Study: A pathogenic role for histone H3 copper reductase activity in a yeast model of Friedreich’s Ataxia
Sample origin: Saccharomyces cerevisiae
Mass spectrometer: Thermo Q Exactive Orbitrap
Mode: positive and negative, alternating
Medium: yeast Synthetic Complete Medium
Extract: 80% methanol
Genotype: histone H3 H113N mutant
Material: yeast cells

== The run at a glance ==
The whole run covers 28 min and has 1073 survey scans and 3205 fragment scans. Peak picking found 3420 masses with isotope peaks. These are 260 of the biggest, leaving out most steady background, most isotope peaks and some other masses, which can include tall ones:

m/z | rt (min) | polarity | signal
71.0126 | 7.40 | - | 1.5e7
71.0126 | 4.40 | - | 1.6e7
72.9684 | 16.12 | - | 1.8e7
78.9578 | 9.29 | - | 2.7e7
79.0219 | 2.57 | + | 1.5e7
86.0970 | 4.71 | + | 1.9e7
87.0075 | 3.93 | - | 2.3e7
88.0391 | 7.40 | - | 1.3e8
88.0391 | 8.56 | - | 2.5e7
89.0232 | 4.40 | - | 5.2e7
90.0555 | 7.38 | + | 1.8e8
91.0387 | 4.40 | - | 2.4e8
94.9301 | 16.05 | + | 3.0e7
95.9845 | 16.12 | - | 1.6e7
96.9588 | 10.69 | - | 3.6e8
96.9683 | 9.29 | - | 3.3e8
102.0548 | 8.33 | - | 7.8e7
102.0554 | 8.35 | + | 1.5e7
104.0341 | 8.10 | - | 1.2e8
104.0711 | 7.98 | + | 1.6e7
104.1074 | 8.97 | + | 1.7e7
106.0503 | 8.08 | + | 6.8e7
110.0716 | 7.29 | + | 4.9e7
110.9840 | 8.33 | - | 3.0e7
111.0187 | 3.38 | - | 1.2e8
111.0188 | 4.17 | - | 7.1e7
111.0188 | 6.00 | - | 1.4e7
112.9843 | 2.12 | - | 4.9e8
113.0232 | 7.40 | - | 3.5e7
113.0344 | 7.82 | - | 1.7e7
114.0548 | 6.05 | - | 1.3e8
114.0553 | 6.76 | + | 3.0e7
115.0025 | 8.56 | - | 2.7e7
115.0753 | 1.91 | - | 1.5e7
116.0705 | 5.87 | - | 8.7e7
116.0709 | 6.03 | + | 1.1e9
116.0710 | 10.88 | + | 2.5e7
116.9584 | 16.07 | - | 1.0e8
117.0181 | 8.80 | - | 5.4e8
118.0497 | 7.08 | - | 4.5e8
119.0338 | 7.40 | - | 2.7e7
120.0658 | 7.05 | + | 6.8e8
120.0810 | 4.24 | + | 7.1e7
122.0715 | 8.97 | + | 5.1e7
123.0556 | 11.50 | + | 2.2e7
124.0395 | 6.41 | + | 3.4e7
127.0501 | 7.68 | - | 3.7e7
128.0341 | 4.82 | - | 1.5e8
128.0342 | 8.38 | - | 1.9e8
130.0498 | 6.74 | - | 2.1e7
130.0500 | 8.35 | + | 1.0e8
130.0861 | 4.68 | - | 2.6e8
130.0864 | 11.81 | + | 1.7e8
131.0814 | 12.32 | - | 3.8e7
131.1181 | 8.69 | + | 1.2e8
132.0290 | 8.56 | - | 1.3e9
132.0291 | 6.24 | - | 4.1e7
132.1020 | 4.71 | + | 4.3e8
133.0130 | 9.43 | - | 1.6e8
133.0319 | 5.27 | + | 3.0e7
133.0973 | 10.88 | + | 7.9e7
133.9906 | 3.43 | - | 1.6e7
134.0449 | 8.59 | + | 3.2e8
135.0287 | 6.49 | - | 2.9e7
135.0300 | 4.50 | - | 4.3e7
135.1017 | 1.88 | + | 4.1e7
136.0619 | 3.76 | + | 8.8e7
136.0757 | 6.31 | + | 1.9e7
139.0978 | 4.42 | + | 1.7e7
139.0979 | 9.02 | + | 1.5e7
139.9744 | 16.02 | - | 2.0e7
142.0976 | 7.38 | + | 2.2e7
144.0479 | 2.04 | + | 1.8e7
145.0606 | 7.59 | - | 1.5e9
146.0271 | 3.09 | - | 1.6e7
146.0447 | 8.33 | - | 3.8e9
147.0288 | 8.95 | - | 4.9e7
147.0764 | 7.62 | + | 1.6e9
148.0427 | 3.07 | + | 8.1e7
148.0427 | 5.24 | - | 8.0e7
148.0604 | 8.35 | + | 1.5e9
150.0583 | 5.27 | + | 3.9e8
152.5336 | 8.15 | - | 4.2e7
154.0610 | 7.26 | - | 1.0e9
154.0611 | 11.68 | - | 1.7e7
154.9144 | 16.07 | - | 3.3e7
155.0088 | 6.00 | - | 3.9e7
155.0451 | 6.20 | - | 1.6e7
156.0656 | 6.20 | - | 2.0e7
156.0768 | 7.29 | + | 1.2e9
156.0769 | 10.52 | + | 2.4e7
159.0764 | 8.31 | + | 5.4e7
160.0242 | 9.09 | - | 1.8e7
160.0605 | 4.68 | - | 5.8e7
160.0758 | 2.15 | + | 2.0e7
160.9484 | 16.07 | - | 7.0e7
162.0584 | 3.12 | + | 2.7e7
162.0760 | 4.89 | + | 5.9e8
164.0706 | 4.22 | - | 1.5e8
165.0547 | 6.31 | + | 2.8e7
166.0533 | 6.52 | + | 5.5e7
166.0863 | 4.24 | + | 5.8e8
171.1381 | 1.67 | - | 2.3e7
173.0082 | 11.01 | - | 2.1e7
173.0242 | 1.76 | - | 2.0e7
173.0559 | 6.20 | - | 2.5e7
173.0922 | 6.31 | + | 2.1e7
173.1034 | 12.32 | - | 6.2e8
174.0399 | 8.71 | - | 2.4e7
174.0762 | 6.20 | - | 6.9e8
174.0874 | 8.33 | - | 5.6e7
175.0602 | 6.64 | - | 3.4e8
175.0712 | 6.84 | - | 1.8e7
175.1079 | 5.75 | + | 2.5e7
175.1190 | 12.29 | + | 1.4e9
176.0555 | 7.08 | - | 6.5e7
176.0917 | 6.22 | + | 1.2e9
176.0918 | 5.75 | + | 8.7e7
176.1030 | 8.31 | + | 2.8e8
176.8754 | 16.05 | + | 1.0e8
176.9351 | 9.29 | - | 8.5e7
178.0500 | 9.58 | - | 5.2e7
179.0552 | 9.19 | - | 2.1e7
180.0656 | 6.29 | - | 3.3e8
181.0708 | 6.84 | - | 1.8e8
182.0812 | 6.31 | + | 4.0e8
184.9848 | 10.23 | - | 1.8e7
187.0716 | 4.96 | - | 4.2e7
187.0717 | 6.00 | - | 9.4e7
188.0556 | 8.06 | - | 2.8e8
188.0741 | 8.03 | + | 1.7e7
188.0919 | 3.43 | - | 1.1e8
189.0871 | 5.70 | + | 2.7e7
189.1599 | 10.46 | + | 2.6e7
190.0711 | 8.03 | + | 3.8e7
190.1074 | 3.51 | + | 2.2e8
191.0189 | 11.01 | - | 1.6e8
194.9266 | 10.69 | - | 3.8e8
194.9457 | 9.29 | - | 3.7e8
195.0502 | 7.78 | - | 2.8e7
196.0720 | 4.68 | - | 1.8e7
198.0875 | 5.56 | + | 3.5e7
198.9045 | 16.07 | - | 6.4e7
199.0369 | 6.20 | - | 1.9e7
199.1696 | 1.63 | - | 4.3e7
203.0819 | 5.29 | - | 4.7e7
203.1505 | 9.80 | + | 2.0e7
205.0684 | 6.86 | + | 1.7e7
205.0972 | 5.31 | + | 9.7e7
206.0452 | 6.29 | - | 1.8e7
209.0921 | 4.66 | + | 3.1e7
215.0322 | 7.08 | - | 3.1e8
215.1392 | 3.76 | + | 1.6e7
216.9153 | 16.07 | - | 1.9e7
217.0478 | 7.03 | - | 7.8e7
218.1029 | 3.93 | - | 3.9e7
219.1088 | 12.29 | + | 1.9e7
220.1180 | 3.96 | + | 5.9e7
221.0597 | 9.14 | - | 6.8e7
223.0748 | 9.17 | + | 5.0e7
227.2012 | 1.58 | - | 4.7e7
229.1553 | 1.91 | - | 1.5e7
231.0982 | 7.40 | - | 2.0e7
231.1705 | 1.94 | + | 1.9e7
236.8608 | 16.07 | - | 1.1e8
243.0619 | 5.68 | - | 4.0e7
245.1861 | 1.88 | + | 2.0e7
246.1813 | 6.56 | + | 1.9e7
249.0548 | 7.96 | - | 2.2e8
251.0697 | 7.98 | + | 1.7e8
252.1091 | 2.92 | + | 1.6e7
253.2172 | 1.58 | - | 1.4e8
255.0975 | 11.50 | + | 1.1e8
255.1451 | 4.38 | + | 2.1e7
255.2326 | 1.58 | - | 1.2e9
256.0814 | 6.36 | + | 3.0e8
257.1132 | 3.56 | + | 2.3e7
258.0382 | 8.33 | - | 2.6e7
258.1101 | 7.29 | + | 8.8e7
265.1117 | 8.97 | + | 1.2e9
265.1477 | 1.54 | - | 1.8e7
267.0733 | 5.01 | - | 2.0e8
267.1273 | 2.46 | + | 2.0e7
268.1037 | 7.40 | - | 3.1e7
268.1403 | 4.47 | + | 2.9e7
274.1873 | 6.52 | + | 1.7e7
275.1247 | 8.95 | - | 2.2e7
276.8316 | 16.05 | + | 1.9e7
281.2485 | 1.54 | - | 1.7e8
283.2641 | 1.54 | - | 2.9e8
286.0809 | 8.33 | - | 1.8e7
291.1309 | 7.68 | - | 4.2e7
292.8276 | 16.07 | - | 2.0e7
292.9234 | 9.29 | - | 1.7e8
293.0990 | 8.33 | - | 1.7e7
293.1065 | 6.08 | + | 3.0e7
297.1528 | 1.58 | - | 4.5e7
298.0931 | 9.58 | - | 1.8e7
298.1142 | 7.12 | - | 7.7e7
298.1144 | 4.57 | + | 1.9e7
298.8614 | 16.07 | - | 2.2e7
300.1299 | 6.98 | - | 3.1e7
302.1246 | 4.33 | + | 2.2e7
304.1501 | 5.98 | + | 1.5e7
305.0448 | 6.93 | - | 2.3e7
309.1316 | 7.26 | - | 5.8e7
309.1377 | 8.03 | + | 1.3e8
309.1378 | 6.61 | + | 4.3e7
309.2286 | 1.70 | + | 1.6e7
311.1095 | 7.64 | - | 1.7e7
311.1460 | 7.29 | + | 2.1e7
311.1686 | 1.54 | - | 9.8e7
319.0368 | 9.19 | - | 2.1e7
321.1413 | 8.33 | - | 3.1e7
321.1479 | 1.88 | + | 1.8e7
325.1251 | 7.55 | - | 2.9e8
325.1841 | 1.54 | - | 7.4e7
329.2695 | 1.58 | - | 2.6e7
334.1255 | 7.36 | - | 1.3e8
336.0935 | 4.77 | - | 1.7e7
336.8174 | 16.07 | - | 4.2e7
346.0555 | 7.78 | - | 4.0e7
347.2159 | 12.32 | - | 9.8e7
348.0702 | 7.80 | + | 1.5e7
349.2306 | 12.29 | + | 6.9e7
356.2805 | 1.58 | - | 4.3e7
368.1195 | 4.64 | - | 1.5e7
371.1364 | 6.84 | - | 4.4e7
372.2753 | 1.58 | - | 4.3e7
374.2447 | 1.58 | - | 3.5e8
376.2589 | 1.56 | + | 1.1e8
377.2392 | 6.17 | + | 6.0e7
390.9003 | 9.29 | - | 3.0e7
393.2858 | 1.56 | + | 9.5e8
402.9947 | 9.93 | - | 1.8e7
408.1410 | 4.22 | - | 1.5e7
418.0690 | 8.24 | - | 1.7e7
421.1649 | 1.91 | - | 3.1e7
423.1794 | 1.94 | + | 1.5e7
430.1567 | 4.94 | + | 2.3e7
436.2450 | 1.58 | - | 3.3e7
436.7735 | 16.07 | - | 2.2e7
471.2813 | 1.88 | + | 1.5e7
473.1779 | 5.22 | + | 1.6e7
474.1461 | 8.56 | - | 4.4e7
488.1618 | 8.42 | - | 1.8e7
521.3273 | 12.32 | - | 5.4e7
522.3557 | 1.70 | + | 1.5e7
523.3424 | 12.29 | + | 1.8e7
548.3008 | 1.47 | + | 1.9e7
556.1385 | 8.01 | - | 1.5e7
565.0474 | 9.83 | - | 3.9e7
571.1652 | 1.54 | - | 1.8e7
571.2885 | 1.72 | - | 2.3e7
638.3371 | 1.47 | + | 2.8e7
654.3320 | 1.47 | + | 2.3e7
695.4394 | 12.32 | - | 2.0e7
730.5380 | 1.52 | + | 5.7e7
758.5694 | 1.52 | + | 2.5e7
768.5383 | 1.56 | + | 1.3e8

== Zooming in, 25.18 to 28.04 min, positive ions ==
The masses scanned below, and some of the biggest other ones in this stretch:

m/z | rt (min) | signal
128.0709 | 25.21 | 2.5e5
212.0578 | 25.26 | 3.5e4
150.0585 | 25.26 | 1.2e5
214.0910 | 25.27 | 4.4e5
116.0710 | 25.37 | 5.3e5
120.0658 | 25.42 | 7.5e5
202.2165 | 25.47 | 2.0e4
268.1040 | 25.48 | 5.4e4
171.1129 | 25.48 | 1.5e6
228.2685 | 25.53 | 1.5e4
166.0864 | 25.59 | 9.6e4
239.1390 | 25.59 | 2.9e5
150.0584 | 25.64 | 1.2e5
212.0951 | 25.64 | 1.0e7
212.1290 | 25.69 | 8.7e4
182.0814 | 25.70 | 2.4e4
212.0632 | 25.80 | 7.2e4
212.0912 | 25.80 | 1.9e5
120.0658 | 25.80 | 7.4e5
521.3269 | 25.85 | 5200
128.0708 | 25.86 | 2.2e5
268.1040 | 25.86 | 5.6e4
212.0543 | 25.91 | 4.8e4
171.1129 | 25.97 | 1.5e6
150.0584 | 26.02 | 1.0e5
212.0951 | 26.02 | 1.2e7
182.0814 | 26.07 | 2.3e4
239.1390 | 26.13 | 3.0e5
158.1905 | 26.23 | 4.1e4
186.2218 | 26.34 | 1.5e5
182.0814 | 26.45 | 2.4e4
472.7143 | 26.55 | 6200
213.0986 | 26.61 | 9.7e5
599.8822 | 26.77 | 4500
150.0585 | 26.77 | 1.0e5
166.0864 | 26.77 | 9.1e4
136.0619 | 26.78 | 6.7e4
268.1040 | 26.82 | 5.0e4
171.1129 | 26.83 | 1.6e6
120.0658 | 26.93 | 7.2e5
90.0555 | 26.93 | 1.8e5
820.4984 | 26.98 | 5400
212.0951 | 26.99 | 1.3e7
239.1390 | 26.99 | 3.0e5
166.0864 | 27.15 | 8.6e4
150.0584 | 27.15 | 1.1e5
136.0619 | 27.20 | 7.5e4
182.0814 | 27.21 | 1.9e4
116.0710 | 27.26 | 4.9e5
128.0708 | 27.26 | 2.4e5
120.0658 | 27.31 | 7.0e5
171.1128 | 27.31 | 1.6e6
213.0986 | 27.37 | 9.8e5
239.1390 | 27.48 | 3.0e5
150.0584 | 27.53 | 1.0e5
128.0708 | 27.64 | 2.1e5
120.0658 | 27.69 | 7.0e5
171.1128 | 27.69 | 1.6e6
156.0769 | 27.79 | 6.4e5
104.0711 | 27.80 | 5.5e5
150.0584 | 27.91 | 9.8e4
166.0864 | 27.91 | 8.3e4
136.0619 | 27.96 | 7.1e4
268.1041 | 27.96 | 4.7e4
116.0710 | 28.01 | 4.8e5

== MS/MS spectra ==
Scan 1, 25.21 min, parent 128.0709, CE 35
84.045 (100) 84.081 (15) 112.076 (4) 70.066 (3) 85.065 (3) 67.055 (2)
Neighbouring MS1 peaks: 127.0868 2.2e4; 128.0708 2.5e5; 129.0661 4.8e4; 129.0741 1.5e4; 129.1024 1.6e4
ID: Peaks explained: 84.081 C5H10N+, 84.045 C4H6NO+. The ion is C6H10NO2+.

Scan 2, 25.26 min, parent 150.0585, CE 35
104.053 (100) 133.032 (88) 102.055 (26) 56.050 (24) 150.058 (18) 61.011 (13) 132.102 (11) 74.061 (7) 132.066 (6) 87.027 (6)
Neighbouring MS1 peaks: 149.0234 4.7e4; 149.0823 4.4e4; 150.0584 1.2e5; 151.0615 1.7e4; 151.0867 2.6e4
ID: [M+H]+, C5H11NO2S, CSCCC(N)C(=O)O, Methionine [level 2]

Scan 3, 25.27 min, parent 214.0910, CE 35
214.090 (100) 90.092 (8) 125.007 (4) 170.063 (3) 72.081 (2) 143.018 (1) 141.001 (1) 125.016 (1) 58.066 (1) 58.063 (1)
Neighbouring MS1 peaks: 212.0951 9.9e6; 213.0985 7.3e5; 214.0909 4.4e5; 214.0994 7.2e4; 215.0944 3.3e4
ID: Best ion formula, uncertain: C7H18NO4S+. What was isolated is the M+2 isotope of that ion.

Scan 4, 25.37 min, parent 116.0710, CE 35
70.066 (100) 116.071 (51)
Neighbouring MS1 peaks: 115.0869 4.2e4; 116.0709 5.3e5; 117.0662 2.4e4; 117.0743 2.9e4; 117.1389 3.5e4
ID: The ion is C5H10NO2+. Likely class: Carboxylic acids and derivatives. Possibly formed in the source.

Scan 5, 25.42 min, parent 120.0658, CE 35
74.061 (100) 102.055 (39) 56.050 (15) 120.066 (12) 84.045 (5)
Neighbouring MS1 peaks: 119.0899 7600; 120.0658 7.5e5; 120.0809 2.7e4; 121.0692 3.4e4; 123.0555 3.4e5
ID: Assigned product ions: 102.055 C4H8NO2+, 84.045 C4H6NO+, 74.061 C3H8NO+, 56.050 C3H6N+. Likely formula C4H9NO3 ([M+H]+, ion C4H10NO3+). Likely class: Carboxylic acids and derivatives.

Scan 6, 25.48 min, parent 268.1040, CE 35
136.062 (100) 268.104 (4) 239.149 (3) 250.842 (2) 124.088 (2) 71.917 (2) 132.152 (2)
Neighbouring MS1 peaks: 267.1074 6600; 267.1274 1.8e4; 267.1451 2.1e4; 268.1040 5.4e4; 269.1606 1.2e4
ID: Best ion formula, uncertain: C10H14N5O4+.
Chance of each structure for C10H13N5O4 [M+H]+: 2-(hydroxymethyl)-5-(2-imino-1H-purin-9-yl)oxolane-3,4-diol, N=c1nc2c(c[nH]1)ncn2C1OC(CO)C(O)C1O: 0.11; Adenosine, Nc1ncnc2c1ncn2C1OC(CO)C(O)C1O: 0.06; Nc1nncc2c1ncn2C1OC(CO)C(O)C1O: 0.04; 2-(6-aminopurin-9-yl)-5-methoxyoxolane-3,4-diol, COC1OC(n2cnc3c(N)ncnc32)C(O)C1O: 0.03; something else: 0.76

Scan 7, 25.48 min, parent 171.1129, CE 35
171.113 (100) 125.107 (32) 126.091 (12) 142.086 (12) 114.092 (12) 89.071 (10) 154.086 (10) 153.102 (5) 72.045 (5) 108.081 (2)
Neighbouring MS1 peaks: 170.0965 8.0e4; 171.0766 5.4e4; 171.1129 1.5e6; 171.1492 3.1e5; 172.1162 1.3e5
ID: The ion is C8H15N2O2+.

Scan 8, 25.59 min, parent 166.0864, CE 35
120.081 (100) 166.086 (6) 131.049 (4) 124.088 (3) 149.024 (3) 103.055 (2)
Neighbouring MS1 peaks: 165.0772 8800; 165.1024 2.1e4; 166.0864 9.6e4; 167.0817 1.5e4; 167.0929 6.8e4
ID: Precursor loses CH2O2 to 120.081. [M+H]+ of C9H11NO2; probably Phenylalanine, NC(Cc1ccccc1)C(=O)O or a near isomer. Likely class: Carboxylic acids and derivatives.
Chance of each structure for C9H11NO2 [M+H]+: Phenylalanine, NC(Cc1ccccc1)C(=O)O: 0.47; something else: 0.53

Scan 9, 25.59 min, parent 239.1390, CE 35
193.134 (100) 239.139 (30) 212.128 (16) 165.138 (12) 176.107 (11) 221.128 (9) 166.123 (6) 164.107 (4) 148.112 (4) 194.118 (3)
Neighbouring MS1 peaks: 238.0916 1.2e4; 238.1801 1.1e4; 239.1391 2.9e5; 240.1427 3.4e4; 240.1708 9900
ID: The ion is C12H19N2O3+.
Chance of each structure for C12H18N2O3 [M+H]+: O=C(O)C1C2CNCC(C2)C2CCCC(=O)N21: 0.04; 2-amino-6-(2-formyl-5-methylpyrrol-1-yl)hexanoic acid, Cc1ccc(C=O)n1CCCCC(N)C(=O)O (in silico): 0.04; O=C(O)C1CC2(CN1)CC1(CCCC1)NC2=O: 0.03; something else: 0.89

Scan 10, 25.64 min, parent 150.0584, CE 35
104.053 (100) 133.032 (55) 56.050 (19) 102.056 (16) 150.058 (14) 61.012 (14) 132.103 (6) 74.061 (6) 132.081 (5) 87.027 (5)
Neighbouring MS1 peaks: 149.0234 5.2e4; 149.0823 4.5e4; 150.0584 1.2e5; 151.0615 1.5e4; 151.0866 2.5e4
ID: [M+H]+ of Methionine (C5H11NO2S); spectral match. CSCCC(N)C(=O)O

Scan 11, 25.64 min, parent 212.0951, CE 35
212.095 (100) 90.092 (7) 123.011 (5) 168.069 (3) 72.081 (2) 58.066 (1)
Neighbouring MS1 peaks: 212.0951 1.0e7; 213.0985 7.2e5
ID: The ion is C7H18NO4S+.

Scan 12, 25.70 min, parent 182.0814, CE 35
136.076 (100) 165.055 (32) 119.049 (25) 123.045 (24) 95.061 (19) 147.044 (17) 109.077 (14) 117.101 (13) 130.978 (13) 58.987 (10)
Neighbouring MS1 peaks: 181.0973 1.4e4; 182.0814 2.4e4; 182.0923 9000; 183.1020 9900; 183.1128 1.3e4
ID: Tyrosine, NC(Cc1ccc(O)cc1)C(=O)O; C9H11NO3, [M+H]+. No standard was run. Likely class: Carboxylic acids and derivatives.
Chance of each structure for C9H11NO3 [M+H]+: Tyrosine, NC(Cc1ccc(O)cc1)C(=O)O: 0.90; something else: 0.10

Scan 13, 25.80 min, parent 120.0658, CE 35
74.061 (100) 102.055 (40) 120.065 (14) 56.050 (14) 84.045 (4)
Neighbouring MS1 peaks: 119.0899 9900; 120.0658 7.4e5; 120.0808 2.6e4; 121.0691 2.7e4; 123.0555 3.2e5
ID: Likely formula C4H9NO3 ([M+H]+, ion C4H10NO3+). Likely class: Carboxylic acids and derivatives.

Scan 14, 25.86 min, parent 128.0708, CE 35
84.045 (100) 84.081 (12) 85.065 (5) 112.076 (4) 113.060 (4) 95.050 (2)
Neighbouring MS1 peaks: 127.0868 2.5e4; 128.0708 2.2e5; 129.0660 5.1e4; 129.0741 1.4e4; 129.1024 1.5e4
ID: The ion is C6H10NO2+.

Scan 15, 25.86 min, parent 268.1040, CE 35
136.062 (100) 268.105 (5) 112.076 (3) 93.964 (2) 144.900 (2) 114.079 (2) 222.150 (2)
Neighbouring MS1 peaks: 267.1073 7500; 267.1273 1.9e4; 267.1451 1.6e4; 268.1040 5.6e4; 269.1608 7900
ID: Best ion formula, uncertain: C10H14N5O4+.
Chance of each structure for C10H13N5O4 [M+H]+: 2-(hydroxymethyl)-5-(2-imino-1H-purin-9-yl)oxolane-3,4-diol, N=c1nc2c(c[nH]1)ncn2C1OC(CO)C(O)C1O: 0.10; Adenosine, Nc1ncnc2c1ncn2C1OC(CO)C(O)C1O: 0.06; 2-(6-aminopurin-9-yl)-5-methoxyoxolane-3,4-diol, COC1OC(n2cnc3c(N)ncnc32)C(O)C1O: 0.04; something else: 0.80

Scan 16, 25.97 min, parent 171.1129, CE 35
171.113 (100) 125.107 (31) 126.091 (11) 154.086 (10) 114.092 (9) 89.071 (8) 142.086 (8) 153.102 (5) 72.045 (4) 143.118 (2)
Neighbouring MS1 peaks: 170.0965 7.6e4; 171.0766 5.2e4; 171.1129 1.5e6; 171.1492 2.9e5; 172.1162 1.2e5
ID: Fragment formulas: 154.086 C8H12NO2+, 126.091 C7H12NO+, 125.107 C7H13N2+. The ion is C8H15N2O2+.

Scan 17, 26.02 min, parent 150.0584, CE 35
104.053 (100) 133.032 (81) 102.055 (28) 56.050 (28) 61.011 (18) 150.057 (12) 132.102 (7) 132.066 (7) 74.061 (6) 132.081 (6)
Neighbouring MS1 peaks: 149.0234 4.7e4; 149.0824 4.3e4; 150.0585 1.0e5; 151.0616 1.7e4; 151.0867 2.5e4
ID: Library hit: Methionine; C5H11NO2S; [M+H]+; CSCCC(N)C(=O)O. Belongs to Carboxylic acids and derivatives.

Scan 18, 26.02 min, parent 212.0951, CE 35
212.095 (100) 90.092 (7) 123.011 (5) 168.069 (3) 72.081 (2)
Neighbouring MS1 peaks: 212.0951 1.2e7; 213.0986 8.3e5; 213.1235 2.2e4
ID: The ion is C7H18NO4S+.

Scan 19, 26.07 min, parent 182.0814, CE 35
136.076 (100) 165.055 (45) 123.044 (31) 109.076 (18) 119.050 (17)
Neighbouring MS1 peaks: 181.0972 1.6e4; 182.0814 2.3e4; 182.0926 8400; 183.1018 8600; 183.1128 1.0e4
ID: Precursor loses NH3 to 165.055, CH2O2 to 136.076. Likely formula C9H11NO3 ([M+H]+, ion C9H12NO3+).

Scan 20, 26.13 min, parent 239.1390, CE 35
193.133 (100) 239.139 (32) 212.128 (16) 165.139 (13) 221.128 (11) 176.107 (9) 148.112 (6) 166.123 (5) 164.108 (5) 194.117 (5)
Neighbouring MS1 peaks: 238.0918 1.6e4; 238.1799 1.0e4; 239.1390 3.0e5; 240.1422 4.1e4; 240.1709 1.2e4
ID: The ion is C12H19N2O3+.
Chance of each structure for C12H18N2O3 [M+H]+: O=C(O)C1C2CNCC(C2)C2CCCC(=O)N21: 0.04; 2-amino-6-(2-formyl-5-methylpyrrol-1-yl)hexanoic acid, Cc1ccc(C=O)n1CCCCC(N)C(=O)O (in silico): 0.04; O=C(O)C1CC2(CN1)CC1(CCCC1)NC2=O: 0.03; something else: 0.89

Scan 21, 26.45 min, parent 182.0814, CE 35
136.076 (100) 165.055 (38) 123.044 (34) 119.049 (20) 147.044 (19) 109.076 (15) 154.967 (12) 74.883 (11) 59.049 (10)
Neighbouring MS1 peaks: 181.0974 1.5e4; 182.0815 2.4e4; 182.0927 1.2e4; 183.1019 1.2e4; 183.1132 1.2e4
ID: Precursor loses NH3 to 165.055, H2O + NH3 to 147.044, CH2O2 to 136.076. [M+H]+ of C9H11NO3; probably Tyrosine, NC(Cc1ccc(O)cc1)C(=O)O or a near isomer.
Chance of each structure for C9H11NO3 [M+H]+: Tyrosine, NC(Cc1ccc(O)cc1)C(=O)O: 0.44; something else: 0.56

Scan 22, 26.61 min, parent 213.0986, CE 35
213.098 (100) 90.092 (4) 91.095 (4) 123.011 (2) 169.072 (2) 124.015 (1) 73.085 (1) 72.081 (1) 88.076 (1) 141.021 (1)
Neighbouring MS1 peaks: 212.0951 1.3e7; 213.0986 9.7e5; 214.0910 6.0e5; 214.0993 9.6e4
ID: The ion is C7H18NO4S+. Likely class: Organic sulfonic acids and derivatives. What was isolated is the M+1 isotope of that ion.

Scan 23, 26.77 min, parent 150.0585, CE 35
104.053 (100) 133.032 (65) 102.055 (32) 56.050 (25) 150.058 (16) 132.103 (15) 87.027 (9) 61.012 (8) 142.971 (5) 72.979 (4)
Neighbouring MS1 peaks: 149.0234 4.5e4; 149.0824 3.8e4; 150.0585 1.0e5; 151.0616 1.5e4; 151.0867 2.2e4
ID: Fragment formulas: 133.032 C5H9O2S+, 104.053 C4H10NS+, 102.055 C4H8NO2+, 87.027 C4H7S+, 61.012 C2H5S+, 56.050 C3H6N+. C5H11NO2S, seen as [M+H]+. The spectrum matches Methionine, CSCCC(N)C(=O)O (MSI level 2).

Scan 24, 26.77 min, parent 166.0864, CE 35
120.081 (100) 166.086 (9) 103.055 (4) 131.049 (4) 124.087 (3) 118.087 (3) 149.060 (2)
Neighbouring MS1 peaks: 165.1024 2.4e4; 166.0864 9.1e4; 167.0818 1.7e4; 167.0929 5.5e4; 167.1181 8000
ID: Precursor loses CH2O2 to 120.081. [M+H]+ of C9H11NO2; probably Phenylalanine, NC(Cc1ccccc1)C(=O)O or a near isomer. Likely class: Carboxylic acids and derivatives.
Chance of each structure for C9H11NO2 [M+H]+: Phenylalanine, NC(Cc1ccccc1)C(=O)O: 0.47; something else: 0.53

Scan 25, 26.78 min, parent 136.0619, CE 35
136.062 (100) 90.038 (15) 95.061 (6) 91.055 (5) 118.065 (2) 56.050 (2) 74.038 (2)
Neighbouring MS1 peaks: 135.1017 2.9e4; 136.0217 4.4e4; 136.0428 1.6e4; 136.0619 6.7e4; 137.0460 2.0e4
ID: Best ion formula, uncertain: C5H6N5+. The spectrum may be mixed.

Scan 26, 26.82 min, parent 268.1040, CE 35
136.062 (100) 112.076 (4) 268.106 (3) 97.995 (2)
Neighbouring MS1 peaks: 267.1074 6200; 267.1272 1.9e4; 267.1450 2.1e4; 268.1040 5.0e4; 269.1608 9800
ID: The ion is C10H14N5O4+.
Chance of each structure for C10H13N5O4 [M+H]+: Adenosine, Nc1ncnc2c1ncn2C1OC(CO)C(O)C1O: 0.27; 2-(hydroxymethyl)-5-(2-imino-1H-purin-9-yl)oxolane-3,4-diol, N=c1nc2c(c[nH]1)ncn2C1OC(CO)C(O)C1O: 0.05; something else: 0.68

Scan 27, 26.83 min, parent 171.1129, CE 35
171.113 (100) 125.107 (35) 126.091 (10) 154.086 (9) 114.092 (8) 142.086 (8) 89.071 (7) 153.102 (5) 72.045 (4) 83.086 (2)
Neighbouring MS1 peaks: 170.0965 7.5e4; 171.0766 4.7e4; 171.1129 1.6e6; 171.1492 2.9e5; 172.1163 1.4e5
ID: The ion is C8H15N2O2+.

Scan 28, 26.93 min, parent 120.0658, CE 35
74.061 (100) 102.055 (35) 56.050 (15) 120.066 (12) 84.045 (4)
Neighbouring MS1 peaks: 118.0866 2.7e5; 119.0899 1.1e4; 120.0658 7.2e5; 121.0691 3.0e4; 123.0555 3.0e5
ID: Likely formula C4H9NO3 ([M+H]+, ion C4H10NO3+). Likely class: Carboxylic acids and derivatives.

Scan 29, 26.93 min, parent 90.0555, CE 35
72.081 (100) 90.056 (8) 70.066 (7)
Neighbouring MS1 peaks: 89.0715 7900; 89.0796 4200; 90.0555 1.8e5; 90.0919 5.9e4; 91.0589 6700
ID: The ion is C3H8NO2+. Some main peaks are unassigned, so the spectrum may be mixed.

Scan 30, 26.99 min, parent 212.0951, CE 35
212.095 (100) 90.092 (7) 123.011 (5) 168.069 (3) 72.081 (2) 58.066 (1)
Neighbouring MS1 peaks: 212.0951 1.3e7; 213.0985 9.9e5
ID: Assigned product ions: 168.069 C5H14NO3S+, 123.011 C3H7O3S+, 90.092 C4H12NO+. The ion is C7H18NO4S+. Likely class: Organic sulfonic acids and derivatives.

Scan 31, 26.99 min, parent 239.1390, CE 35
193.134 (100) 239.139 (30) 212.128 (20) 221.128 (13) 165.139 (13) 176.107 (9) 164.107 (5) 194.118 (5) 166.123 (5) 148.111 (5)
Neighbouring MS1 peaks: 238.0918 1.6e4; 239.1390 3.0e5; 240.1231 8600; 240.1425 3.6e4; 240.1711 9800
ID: Assigned product ions: 221.128 C12H17N2O2+, 212.128 C11H18NO3+, 193.134 C11H17N2O+, 176.107 C11H14NO+, 165.139 C10H17N2+, 164.107 C10H14NO+. The ion is C12H19N2O3+. Likely class: Carboxylic acids and derivatives.
Chance of each structure for C12H18N2O3 [M+H]+: O=C(O)C1C2CNCC(C2)C2CCCC(=O)N21: 0.04; 2-amino-6-(2-formyl-5-methylpyrrol-1-yl)hexanoic acid, Cc1ccc(C=O)n1CCCCC(N)C(=O)O (in silico): 0.04; O=C(O)C1CC2(CN1)CC1(CCCC1)NC2=O: 0.03; something else: 0.89

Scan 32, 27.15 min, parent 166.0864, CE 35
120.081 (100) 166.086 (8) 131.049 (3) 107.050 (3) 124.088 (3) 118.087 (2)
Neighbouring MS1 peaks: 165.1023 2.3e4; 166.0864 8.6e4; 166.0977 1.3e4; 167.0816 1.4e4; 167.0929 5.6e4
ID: Precursor loses CH2O2 to 120.081. [M+H]+ of C9H11NO2; probably Phenylalanine, NC(Cc1ccccc1)C(=O)O or a near isomer. Likely class: Carboxylic acids and derivatives.
Chance of each structure for C9H11NO2 [M+H]+: Phenylalanine, NC(Cc1ccccc1)C(=O)O: 0.46; something else: 0.54

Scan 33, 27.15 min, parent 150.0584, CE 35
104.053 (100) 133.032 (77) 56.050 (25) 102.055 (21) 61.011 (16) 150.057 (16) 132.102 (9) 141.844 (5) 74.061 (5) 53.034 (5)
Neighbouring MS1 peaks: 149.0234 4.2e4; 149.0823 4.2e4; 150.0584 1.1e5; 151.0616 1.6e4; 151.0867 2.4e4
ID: C5H11NO2S, seen as [M+H]+. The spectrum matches Methionine, CSCCC(N)C(=O)O (MSI level 2). Belongs to Organic acids and derivatives / Carboxylic acids and derivatives.

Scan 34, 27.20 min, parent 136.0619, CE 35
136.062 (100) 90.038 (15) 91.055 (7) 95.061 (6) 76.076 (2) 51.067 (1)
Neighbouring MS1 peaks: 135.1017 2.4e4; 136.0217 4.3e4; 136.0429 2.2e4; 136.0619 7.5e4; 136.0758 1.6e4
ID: Best ion formula, uncertain: C5H6N5+. The spectrum may be mixed.

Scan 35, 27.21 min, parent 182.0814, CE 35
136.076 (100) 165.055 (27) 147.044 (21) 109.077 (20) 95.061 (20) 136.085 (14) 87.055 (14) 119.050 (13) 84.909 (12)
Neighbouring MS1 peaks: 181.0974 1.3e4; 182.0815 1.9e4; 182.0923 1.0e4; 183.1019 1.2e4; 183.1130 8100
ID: Precursor loses CH2O2 to 136.076. Best ion formula, uncertain: C9H12NO3+. This spectrum alone may not be enough to confirm it. The spectrum may be mixed.
Chance of each structure for C9H11NO3 [M+H]+: Tyrosine, NC(Cc1ccc(O)cc1)C(=O)O: 0.19; o-Tyrosine, NC(Cc1ccccc1O)C(=O)O: 0.15; something else: 0.66

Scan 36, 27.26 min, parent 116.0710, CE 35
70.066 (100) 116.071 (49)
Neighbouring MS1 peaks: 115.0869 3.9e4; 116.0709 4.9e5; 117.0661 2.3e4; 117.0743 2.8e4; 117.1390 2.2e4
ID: Precursor loses CH2O2 to 70.066. Likely formula C5H9NO2 ([M+H]+, ion C5H10NO2+). Likely class: Carboxylic acids and derivatives.
Chance of each structure for C5H9NO2 [M+H]+: Proline, O=C(O)C1CCCN1: 0.32; Allylglycine, C=CCC(N)C(=O)O: 0.03; something else: 0.65

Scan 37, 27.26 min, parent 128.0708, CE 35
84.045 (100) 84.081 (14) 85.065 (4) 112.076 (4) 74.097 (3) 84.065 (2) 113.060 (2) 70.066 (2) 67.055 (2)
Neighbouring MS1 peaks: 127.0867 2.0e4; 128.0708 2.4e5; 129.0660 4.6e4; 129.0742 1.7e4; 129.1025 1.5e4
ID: Assigned ions: 85.065 C5H9O+, 84.081 C5H10N+, 84.045 C4H6NO+. The ion is C6H10NO2+.

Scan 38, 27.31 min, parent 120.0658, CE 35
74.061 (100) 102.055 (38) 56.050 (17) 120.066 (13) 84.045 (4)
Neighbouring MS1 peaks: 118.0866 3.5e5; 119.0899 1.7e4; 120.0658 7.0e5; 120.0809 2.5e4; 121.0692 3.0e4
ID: Likely formula C4H9NO3 ([M+H]+, ion C4H10NO3+).

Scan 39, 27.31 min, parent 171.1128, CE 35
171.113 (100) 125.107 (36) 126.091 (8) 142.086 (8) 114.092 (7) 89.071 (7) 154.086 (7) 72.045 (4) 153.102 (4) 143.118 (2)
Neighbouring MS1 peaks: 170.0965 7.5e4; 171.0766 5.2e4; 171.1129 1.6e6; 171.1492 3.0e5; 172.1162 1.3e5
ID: The ion is C8H15N2O2+.

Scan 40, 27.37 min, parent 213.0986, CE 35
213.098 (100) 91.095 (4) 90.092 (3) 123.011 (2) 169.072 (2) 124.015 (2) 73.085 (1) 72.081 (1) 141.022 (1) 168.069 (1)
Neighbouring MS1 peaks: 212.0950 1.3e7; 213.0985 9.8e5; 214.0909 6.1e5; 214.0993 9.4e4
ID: The ion is C7H18NO4S+. Likely class: Organic sulfonic acids and derivatives. What was isolated is the M+1 isotope of that ion.

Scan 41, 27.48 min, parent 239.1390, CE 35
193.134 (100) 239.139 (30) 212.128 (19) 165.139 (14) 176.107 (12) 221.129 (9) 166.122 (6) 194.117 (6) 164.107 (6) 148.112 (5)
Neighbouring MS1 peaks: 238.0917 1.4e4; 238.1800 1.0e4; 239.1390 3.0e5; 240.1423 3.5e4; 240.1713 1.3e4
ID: Fragment formulas: 221.129 C12H17N2O2+, 212.128 C11H18NO3+, 193.134 C11H17N2O+, 176.107 C11H14NO+, 166.122 C10H16NO+, 165.139 C10H17N2+. The ion is C12H19N2O3+. Likely class: Carboxylic acids and derivatives.
Chance of each structure for C12H18N2O3 [M+H]+: O=C(O)C1C2CNCC(C2)C2CCCC(=O)N21: 0.04; 2-amino-6-(2-formyl-5-methylpyrrol-1-yl)hexanoic acid, Cc1ccc(C=O)n1CCCCC(N)C(=O)O (in silico): 0.04; O=C(O)C1CC2(CN1)CC1(CCCC1)NC2=O: 0.03; something else: 0.89

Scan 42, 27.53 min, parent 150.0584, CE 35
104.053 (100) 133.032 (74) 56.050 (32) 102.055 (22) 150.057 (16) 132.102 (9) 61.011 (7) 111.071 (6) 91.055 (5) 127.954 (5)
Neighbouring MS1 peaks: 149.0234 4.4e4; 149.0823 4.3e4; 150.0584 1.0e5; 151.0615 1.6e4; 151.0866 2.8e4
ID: Peaks explained: 133.032 C5H9O2S+, 104.053 C4H10NS+, 102.055 C4H8NO2+, 61.011 C2H5S+, 56.050 C3H6N+. Neutral formula C5H11NO2S ([M+H]+); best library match Methionine, SMILES OC(=O)C(N)CCSC.

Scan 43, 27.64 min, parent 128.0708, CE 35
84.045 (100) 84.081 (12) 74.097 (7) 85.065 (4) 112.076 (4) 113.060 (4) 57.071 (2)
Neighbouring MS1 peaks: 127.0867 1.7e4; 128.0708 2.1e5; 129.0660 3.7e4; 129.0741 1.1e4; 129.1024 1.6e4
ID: The ion is C6H10NO2+.

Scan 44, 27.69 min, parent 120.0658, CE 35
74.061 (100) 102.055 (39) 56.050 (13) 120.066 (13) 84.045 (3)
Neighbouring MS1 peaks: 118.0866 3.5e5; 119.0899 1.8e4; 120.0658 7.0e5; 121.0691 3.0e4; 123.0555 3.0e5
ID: Likely formula C4H9NO3 ([M+H]+, ion C4H10NO3+). Likely class: Carboxylic acids and derivatives.

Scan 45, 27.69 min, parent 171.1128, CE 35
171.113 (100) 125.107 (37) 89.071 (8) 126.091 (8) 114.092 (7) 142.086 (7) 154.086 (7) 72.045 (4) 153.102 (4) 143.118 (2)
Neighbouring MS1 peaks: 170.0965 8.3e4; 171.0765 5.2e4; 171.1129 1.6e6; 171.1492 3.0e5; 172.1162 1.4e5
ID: The ion is C8H15N2O2+.

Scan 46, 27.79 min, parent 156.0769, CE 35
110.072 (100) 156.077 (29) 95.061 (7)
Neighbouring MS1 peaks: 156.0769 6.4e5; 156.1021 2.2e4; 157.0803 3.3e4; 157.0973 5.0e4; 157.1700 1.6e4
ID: Precursor loses CH2O2 to 110.072. Assigned ions: 110.072 C5H8N3+, 95.061 C5H7N2+. [M+H]+ of C6H9N3O2; probably histidine, NC(Cc1c[nH]cn1)C(=O)O or a near isomer. Likely class: Carboxylic acids and derivatives.
Chance of each structure for C6H9N3O2 [M+H]+: histidine, NC(Cc1c[nH]cn1)C(=O)O: 0.45; something else: 0.55

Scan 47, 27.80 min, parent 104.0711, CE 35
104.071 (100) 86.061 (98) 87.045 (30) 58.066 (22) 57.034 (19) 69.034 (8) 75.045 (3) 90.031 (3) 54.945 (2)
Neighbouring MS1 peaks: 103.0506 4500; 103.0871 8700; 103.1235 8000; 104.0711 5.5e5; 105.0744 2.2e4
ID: Precursor loses NH3 to 87.045, H2O to 86.061, CH2O2 to 58.066. Peaks explained: 87.045 C4H7O2+, 86.061 C4H8NO+. Tentatively 3-aminoisobutanoic acid, CC(CN)C(=O)O or a related isomer (C4H9NO2, [M+H]+).
Chance of each structure for C4H9NO2 [M+H]+: 3-aminoisobutanoic acid, CC(CN)C(=O)O: 0.39; something else: 0.61

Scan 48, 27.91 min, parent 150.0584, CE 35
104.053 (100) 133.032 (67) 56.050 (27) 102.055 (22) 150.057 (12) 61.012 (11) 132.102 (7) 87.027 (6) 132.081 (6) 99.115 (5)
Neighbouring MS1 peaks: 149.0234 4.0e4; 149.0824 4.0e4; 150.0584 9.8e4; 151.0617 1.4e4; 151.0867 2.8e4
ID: The precursor loses H3N (ammonia) to 133.032, CH2O2 (formic acid (or H2O + CO)) to 104.053. C5H11NO2S, seen as [M+H]+. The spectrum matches Methionine, CSCCC(N)C(=O)O (MSI level 2). (Carboxylic acids and derivatives)

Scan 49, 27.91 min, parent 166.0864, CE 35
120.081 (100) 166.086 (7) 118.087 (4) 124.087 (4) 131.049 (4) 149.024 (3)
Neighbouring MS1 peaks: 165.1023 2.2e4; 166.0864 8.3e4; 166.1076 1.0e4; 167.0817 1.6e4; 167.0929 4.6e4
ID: Precursor loses CH2O2 to 120.081. [M+H]+ of C9H11NO2; probably Phenylalanine, NC(Cc1ccccc1)C(=O)O or a near isomer. Likely class: Carboxylic acids and derivatives.
Chance of each structure for C9H11NO2 [M+H]+: Phenylalanine, NC(Cc1ccccc1)C(=O)O: 0.46; something else: 0.54

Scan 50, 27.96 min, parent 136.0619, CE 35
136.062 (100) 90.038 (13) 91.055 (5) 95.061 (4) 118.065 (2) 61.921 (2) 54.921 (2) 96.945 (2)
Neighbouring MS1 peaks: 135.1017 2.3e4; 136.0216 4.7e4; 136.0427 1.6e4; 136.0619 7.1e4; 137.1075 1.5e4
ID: Best ion formula, uncertain: C5H6N5+. The spectrum may be mixed.

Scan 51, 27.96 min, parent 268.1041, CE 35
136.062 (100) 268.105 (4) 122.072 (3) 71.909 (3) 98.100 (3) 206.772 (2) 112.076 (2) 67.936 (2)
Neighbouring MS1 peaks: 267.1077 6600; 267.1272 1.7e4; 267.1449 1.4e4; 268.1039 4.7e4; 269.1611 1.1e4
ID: Best ion formula, uncertain: C10H14N5O4+.
Chance of each structure for C10H13N5O4 [M+H]+: 2-(hydroxymethyl)-5-(2-imino-1H-purin-9-yl)oxolane-3,4-diol, N=c1nc2c(c[nH]1)ncn2C1OC(CO)C(O)C1O: 0.11; Adenosine, Nc1ncnc2c1ncn2C1OC(CO)C(O)C1O: 0.07; Nc1nncc2c1ncn2C1OC(CO)C(O)C1O: 0.04; something else: 0.78

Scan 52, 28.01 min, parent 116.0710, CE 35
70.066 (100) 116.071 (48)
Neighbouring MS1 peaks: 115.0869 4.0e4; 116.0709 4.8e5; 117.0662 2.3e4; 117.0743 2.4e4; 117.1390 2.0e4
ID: Precursor loses CH2O2 to 70.066. Likely formula C5H9NO2 ([M+H]+, ion C5H10NO2+). Likely class: Carboxylic acids and derivatives.
Chance of each structure for C5H9NO2 [M+H]+: Proline, O=C(O)C1CCCN1: 0.46; something else: 0.54

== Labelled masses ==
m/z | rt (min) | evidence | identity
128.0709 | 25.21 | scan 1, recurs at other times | C6H10NO2+ (perhaps background, or a peak's tail)
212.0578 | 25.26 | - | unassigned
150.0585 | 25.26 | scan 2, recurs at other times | putatively Methionine, C5H11NO2S [M+H]+ (perhaps background, or a peak's tail)
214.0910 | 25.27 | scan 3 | perhaps an isotope peak of C7H18NO4S+
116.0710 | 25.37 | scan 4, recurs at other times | C5H10NO2+ (perhaps background, or a peak's tail)
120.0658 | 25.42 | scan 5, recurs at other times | probably C4H9NO3 [M+H]+ (perhaps background, or a peak's tail)
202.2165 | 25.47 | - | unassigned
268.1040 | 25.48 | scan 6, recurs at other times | tentatively C10H14N5O4+ (perhaps background, or a peak's tail)
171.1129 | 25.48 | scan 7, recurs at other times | C8H15N2O2+ (perhaps background, or a peak's tail)
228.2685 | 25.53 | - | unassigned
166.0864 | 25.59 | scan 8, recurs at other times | likely Phenylalanine or an isomer, C9H11NO2 [M+H]+ (perhaps background, or a peak's tail)
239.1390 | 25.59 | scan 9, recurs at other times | C12H19N2O3+ (perhaps background, or a peak's tail)
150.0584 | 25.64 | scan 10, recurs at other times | putatively Methionine, C5H11NO2S [M+H]+ (perhaps background, or a peak's tail)
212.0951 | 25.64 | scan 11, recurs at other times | C7H18NO4S+ (perhaps background, or a peak's tail)
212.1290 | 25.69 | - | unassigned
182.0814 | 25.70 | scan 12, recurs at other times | Tyrosine, C9H11NO3 [M+H]+ (perhaps background, or a peak's tail)
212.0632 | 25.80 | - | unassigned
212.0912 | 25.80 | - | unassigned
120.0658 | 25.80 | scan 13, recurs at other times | probably C4H9NO3 [M+H]+ (perhaps background, or a peak's tail)
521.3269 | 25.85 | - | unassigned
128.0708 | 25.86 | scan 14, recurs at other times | C6H10NO2+ (perhaps background, or a peak's tail)
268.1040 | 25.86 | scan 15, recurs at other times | tentatively C10H14N5O4+ (perhaps background, or a peak's tail)
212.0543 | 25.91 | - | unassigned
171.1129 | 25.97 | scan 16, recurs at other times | C8H15N2O2+ (perhaps background, or a peak's tail)
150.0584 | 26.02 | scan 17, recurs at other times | putatively Methionine, C5H11NO2S [M+H]+ (perhaps background, or a peak's tail)
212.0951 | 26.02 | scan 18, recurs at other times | C7H18NO4S+ (perhaps background, or a peak's tail)
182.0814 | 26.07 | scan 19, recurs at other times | probably C9H11NO3 [M+H]+ (perhaps background, or a peak's tail)
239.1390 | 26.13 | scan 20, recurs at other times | C12H19N2O3+ (perhaps background, or a peak's tail)
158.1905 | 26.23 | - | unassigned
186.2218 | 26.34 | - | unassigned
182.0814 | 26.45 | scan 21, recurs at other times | likely Tyrosine or an isomer, C9H11NO3 [M+H]+ (perhaps background, or a peak's tail)
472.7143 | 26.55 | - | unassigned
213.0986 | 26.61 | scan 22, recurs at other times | perhaps an isotope peak of C7H18NO4S+ (perhaps background, or a peak's tail)
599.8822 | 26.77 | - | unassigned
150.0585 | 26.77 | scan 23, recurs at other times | putatively Methionine, C5H11NO2S [M+H]+ (perhaps background, or a peak's tail)
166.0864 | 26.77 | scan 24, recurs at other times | likely Phenylalanine or an isomer, C9H11NO2 [M+H]+ (perhaps background, or a peak's tail)
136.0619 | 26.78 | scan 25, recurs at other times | tentatively C5H6N5+ (the spectrum may be mixed) (perhaps background, or a peak's tail)
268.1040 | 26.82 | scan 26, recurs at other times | C10H14N5O4+ (perhaps background, or a peak's tail)
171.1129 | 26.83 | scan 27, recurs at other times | C8H15N2O2+ (perhaps background, or a peak's tail)
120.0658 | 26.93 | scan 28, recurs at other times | probably C4H9NO3 [M+H]+ (perhaps background, or a peak's tail)
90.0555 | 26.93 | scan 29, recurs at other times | probably C3H8NO2+ (the spectrum may be mixed) (perhaps background, or a peak's tail)
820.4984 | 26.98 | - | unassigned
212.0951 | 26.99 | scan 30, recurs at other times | C7H18NO4S+ (perhaps background, or a peak's tail)
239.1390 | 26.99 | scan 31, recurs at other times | C12H19N2O3+ (perhaps background, or a peak's tail)
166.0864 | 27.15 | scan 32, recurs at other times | likely Phenylalanine or an isomer, C9H11NO2 [M+H]+ (perhaps background, or a peak's tail)
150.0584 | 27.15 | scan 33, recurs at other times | putatively Methionine, C5H11NO2S [M+H]+ (perhaps background, or a peak's tail)
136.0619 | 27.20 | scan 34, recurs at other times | tentatively C5H6N5+ (the spectrum may be mixed) (perhaps background, or a peak's tail)
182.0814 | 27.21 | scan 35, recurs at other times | tentatively C9H12NO3+ (the spectrum may be mixed) (perhaps background, or a peak's tail)
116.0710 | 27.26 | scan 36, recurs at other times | probably C5H9NO2 [M+H]+ (perhaps background, or a peak's tail)
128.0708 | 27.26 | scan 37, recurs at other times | C6H10NO2+ (perhaps background, or a peak's tail)
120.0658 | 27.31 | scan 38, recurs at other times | probably C4H9NO3 [M+H]+ (perhaps background, or a peak's tail)
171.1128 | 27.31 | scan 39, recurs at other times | C8H15N2O2+ (perhaps background, or a peak's tail)
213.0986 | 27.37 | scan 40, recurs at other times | perhaps an isotope peak of C7H18NO4S+ (perhaps background, or a peak's tail)
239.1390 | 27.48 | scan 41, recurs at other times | C12H19N2O3+ (perhaps background, or a peak's tail)
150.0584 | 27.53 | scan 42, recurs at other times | putatively Methionine, C5H11NO2S [M+H]+ (perhaps background, or a peak's tail)
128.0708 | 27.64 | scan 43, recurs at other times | C6H10NO2+ (perhaps background, or a peak's tail)
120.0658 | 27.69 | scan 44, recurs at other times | probably C4H9NO3 [M+H]+ (perhaps background, or a peak's tail)
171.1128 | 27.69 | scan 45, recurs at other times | C8H15N2O2+ (perhaps background, or a peak's tail)
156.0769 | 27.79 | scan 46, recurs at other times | likely histidine or an isomer, C6H9N3O2 [M+H]+ (perhaps background, or a peak's tail)
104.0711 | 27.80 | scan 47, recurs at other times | tentatively 3-aminoisobutanoic acid or an isomer, C4H9NO2 [M+H]+ (perhaps background, or a peak's tail)
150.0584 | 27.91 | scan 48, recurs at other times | putatively Methionine, C5H11NO2S [M+H]+ (perhaps background, or a peak's tail)
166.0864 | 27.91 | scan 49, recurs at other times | likely Phenylalanine or an isomer, C9H11NO2 [M+H]+ (perhaps background, or a peak's tail)
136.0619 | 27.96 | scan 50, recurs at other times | tentatively C5H6N5+ (the spectrum may be mixed) (perhaps background, or a peak's tail)
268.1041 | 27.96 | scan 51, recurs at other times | tentatively C10H14N5O4+ (perhaps background, or a peak's tail)
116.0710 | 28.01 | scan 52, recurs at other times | probably C5H9NO2 [M+H]+ (perhaps background, or a peak's tail)